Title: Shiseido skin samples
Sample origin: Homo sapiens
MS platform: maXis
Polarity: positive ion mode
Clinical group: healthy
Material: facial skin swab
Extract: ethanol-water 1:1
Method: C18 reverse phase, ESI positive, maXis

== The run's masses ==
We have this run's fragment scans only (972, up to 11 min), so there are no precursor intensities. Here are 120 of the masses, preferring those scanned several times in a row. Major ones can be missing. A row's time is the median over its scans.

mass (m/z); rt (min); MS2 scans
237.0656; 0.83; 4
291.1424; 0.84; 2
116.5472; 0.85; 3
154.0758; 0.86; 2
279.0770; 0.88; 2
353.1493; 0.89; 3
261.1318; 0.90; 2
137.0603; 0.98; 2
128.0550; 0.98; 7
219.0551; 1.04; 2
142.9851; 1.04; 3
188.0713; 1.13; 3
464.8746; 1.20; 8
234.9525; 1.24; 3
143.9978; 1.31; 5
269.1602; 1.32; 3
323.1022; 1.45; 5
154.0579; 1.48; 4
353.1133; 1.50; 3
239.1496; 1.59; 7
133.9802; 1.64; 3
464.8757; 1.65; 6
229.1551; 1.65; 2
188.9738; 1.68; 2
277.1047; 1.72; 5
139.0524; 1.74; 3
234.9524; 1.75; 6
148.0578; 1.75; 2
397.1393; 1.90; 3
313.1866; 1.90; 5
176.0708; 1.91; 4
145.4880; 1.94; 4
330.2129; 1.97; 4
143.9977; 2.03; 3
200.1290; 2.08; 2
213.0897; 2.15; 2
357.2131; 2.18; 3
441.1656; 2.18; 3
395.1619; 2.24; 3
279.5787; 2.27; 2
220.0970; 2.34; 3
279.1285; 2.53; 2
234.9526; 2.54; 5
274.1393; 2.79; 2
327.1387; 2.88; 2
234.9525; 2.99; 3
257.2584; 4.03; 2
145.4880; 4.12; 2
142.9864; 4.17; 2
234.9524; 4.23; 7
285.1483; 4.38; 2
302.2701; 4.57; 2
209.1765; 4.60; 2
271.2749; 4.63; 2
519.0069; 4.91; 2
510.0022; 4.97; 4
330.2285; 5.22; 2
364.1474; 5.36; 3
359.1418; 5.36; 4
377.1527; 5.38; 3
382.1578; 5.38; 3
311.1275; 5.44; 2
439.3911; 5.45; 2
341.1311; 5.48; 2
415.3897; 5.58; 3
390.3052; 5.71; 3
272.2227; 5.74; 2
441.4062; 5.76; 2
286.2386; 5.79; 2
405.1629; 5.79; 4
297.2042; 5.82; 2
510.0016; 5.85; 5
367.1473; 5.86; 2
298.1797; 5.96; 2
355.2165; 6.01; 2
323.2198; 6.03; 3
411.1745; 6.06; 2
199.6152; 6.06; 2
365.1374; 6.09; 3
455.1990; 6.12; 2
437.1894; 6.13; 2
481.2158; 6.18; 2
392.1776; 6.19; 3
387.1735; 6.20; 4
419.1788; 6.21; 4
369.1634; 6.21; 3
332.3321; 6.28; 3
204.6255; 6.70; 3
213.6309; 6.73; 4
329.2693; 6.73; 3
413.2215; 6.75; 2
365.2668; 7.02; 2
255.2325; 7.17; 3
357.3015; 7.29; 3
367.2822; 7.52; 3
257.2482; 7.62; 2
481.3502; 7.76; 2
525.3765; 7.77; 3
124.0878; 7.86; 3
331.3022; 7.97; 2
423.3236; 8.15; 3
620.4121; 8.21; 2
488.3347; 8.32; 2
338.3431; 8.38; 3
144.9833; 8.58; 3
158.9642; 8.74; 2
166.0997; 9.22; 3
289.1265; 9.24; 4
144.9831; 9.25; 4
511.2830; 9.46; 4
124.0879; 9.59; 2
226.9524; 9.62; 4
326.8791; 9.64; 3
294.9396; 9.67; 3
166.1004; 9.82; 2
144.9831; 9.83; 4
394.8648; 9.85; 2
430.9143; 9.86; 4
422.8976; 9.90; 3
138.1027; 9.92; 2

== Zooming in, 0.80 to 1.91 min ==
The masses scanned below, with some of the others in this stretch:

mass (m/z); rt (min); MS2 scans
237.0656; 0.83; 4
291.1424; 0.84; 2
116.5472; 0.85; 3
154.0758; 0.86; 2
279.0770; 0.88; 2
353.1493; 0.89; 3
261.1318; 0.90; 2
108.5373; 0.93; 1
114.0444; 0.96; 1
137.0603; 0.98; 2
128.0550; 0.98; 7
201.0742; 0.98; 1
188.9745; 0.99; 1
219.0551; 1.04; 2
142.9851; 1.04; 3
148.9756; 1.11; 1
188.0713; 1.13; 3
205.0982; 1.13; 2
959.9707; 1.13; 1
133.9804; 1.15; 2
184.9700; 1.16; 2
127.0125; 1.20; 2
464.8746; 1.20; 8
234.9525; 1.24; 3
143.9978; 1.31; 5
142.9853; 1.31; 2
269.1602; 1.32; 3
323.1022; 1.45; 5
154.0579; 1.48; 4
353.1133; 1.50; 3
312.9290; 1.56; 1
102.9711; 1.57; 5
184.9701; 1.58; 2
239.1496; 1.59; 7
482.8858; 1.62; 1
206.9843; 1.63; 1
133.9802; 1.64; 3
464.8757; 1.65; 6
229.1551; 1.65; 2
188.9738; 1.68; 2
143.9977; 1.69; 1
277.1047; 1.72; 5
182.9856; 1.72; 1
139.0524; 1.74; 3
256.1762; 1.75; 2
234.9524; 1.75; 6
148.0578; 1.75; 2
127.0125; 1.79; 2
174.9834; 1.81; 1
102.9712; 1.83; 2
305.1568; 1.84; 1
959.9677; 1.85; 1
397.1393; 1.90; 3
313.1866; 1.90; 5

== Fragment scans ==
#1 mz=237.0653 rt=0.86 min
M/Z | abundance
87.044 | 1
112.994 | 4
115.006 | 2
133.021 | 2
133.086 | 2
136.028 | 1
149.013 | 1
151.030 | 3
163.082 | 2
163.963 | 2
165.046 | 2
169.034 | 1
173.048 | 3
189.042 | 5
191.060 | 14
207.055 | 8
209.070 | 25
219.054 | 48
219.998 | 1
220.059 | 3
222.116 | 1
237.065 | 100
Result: Ion C14H9N2O2+, likely [M+H]+ of C14H8N2O2; structure open. A better scan would help confirm this. (p = 0.85).
Peak formulas, by exact mass:
237.065 = C14H9N2O2+ (precursor)
209.070 = C13H9N2O+
207.055 = C13H7N2O+
191.060 = C13H7N2+
Possible structures for C14H8N2O2 [M+H]+ (probability):
O=c1[nH]c2cc3c4c(cccc4c2[nH]c1=O)C=C3: 22%
O=c1ccc2nc(O)cc3c4ccccc4n1c23: 9%
O=c1cccc(C#CC#Cc2cccc(=O)[nH]2)[nH]1: 7%
something else: 62%

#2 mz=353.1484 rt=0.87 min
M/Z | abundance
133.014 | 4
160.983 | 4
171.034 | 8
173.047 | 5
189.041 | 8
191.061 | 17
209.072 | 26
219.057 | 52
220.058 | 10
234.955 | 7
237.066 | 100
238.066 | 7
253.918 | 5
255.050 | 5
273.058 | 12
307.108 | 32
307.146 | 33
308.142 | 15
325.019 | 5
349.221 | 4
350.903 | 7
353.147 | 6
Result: Reads as metal adduct ion. (p = 0.53)

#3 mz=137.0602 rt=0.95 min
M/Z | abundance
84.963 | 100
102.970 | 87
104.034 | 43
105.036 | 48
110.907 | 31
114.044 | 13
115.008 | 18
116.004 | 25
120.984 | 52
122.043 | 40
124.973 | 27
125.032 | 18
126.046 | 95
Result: Composition C8H9O2+; not identified further. A better scan would help confirm this. Much of the strong signal is not assigned to this ion.

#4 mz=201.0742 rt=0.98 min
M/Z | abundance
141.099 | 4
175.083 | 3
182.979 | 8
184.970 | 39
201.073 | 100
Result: Reads as inorganic or metal-containing ion. A better scan would help confirm this. (p = 0.77)

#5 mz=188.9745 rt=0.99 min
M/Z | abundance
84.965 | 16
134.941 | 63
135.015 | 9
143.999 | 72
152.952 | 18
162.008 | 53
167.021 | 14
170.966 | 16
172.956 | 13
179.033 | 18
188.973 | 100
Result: Reads as inorganic or metal-containing ion. (p = 0.80)

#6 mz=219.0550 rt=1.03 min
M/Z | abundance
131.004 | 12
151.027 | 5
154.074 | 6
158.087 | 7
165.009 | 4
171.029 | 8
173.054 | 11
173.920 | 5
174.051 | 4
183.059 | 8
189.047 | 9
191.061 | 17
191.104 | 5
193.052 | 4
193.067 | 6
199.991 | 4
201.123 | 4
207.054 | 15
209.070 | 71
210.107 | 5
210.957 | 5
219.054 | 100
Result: Tentative composition C14H7N2O+. This ion alone may not settle the call.

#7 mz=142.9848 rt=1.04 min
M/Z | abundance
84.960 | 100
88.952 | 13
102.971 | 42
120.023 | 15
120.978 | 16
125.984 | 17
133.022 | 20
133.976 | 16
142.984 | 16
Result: Reads as inorganic or metal-containing ion. (p = 0.80)

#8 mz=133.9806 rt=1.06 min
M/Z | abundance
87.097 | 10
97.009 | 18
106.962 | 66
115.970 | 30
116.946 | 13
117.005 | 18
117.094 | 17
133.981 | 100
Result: Reads as inorganic or metal-containing ion. A better scan would help confirm this. (p = 0.72)

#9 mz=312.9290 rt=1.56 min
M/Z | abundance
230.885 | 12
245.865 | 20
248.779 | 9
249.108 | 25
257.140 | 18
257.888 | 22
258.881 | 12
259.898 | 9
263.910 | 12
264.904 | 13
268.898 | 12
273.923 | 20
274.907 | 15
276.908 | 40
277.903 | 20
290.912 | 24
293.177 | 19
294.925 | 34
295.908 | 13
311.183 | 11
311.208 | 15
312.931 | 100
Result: Reads as inorganic or metal-containing ion. A better scan would help confirm this. (p = 0.68)

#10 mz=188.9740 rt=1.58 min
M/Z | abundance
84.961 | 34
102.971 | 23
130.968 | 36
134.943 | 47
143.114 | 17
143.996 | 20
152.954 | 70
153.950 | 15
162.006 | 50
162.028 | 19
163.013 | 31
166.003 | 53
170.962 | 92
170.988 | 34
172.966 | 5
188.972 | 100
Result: Reads as inorganic or metal-containing ion. A better scan would help confirm this. (p = 0.75)

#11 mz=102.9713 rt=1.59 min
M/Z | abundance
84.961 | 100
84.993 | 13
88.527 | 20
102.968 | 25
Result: Reads as inorganic or metal-containing ion. (p = 0.80)

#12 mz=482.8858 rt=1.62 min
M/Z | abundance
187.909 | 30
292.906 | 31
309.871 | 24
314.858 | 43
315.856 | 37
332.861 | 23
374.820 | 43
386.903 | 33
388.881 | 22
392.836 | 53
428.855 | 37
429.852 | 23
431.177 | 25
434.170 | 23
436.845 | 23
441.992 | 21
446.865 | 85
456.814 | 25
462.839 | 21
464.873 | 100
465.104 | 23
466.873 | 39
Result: Losses from the precursor: H2O to 464.873, 2 H2O to 446.865, C2H6O to 436.845, 3 H2O to 428.855. No formula scored well. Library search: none.

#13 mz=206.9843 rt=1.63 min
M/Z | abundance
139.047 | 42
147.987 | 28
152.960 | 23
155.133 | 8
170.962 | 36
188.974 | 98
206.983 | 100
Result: Tentative composition C2H9O7P2+. A better scan would help confirm this.

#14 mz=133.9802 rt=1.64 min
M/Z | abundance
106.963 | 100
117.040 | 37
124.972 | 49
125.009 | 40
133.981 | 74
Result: Reads as inorganic or metal-containing ion. A better scan would help confirm this. (p = 0.75)

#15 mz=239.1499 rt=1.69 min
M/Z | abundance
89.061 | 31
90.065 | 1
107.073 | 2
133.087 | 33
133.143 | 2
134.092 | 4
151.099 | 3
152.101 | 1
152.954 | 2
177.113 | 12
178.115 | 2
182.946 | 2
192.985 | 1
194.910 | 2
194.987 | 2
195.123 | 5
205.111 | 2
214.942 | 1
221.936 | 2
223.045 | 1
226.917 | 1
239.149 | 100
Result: [M+H]+ of C10H22O6, probably pentaethylene glycol, OCCOCCOCCOCCOCCO. (p = 0.83). Likely class: Organooxygen compounds. A better scan would help confirm this.
Peak formulas, by exact mass:
239.149 = C10H23O6+ (precursor)
195.123 = C8H19O5+
177.113 = C8H17O4+ (*CCOCCOCCOCCO)
133.087 = C6H13O3+ (*CCOCCOCCO)
89.061 = C4H9O2+ (*CCOCCO)
Possible structures for C10H22O6 [M+H]+ (probability):
pentaethylene glycol, OCCOCCOCCOCCOCCO: 83%
something else: 17%

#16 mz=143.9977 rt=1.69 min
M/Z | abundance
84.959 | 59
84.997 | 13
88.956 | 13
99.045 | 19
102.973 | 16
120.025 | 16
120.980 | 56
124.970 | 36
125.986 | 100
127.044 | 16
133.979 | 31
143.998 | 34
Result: Reads as inorganic or metal-containing ion. (p = 0.80)

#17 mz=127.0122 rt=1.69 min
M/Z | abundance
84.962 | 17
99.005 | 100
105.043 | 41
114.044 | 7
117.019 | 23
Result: Reads as inorganic or metal-containing ion. A better scan would help confirm this. (p = 0.66)

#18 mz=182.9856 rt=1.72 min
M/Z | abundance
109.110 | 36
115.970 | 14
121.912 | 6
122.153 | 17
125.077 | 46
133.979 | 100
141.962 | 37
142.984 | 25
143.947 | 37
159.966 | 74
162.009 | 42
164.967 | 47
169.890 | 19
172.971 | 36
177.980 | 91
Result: Reads as inorganic or metal-containing ion. A better scan would help confirm this. (p = 0.76)

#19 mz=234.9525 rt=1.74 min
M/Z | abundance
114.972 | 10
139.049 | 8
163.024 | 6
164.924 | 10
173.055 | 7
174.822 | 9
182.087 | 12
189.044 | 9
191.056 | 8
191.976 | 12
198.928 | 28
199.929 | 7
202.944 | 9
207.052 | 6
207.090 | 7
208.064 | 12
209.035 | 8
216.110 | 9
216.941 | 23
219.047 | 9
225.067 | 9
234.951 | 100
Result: Reads as inorganic or metal-containing ion. A better scan would help confirm this. (p = 0.77)

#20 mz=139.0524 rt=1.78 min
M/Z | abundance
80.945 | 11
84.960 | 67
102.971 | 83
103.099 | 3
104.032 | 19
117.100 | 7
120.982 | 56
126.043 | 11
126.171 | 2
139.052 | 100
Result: Reads as inorganic or metal-containing ion. (p = 0.80)

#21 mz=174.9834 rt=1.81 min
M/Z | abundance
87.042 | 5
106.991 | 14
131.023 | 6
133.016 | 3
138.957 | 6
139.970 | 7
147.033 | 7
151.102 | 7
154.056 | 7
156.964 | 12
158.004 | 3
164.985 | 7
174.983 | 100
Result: Reads as inorganic or metal-containing ion. A better scan would help confirm this. (p = 0.75)

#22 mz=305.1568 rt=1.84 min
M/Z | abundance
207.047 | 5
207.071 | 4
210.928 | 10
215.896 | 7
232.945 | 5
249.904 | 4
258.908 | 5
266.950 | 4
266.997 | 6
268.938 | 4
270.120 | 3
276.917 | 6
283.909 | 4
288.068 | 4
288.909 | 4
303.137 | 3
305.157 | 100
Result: Tentative composition C12H26NaO7+. This ion alone may not settle the call.

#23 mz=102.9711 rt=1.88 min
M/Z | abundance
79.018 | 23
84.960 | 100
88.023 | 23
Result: Reads as inorganic or metal-containing ion. A better scan would help confirm this. (p = 0.77)

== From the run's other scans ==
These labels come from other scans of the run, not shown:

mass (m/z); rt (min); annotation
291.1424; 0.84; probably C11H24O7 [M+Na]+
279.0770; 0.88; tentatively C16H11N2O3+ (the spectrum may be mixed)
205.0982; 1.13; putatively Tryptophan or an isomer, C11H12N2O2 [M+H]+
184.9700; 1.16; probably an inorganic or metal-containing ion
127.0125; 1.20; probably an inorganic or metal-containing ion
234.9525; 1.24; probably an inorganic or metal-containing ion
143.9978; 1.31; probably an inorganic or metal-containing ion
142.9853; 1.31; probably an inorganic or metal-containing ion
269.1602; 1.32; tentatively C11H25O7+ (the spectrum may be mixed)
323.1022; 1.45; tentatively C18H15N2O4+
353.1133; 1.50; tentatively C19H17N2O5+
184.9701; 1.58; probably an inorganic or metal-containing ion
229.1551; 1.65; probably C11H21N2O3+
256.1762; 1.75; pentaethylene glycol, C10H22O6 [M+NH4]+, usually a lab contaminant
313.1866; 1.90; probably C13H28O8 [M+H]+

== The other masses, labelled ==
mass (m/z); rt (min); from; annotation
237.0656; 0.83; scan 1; probably C14H8N2O2 [M+H]+
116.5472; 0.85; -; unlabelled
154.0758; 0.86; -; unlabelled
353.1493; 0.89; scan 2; probably a metal adduct ion
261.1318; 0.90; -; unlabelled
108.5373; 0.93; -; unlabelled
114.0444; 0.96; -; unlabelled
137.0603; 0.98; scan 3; probably C8H9O2+ (the spectrum may be mixed)
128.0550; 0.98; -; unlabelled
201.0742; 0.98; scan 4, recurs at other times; probably an inorganic or metal-containing ion (perhaps background, or a peak's tail)
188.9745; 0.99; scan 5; probably an inorganic or metal-containing ion
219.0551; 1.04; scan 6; tentatively C14H7N2O+
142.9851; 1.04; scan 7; probably an inorganic or metal-containing ion
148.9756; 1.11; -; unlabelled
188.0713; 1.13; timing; probably [M+H-NH3]+ of the molecule that gives 205.0982 (putatively Tryptophan or an isomer)
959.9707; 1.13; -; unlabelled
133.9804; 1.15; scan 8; probably an inorganic or metal-containing ion
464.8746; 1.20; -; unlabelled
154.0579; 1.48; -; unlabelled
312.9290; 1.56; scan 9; probably an inorganic or metal-containing ion
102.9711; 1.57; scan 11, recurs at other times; probably an inorganic or metal-containing ion (perhaps background, or a peak's tail)
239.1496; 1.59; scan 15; likely pentaethylene glycol, C10H22O6 [M+H]+, usually a lab contaminant
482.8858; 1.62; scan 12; unlabelled
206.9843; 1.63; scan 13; tentatively C2H9O7P2+
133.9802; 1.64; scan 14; probably an inorganic or metal-containing ion
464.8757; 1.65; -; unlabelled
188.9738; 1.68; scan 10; probably an inorganic or metal-containing ion
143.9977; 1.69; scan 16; probably an inorganic or metal-containing ion
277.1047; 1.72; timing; probably [M+K]+ of the molecule that gives 256.1762 (pentaethylene glycol), usually a lab contaminant
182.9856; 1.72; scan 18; probably an inorganic or metal-containing ion
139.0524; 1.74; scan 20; probably an inorganic or metal-containing ion
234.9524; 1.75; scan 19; probably an inorganic or metal-containing ion
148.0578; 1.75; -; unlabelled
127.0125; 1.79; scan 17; probably an inorganic or metal-containing ion
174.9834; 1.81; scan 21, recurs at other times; probably an inorganic or metal-containing ion (perhaps background, or a peak's tail)
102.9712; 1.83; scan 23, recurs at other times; probably an inorganic or metal-containing ion (perhaps background, or a peak's tail)
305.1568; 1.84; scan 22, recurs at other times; tentatively C12H26NaO7+ (perhaps background, or a peak's tail)
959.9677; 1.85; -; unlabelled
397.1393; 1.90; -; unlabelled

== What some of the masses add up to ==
- At 1.13 min, 2 masses probably come from one molecule, putatively Tryptophan or an isomer (C11H12N2O2): 205.0982 [M+H]+ and 188.0713 [M+H-NH3]+.
- At 1.75 min, 2 masses probably come from one molecule, pentaethylene glycol (C10H22O6), usually a lab contaminant: 256.1762 [M+NH4]+ and 277.1047 [M+K]+.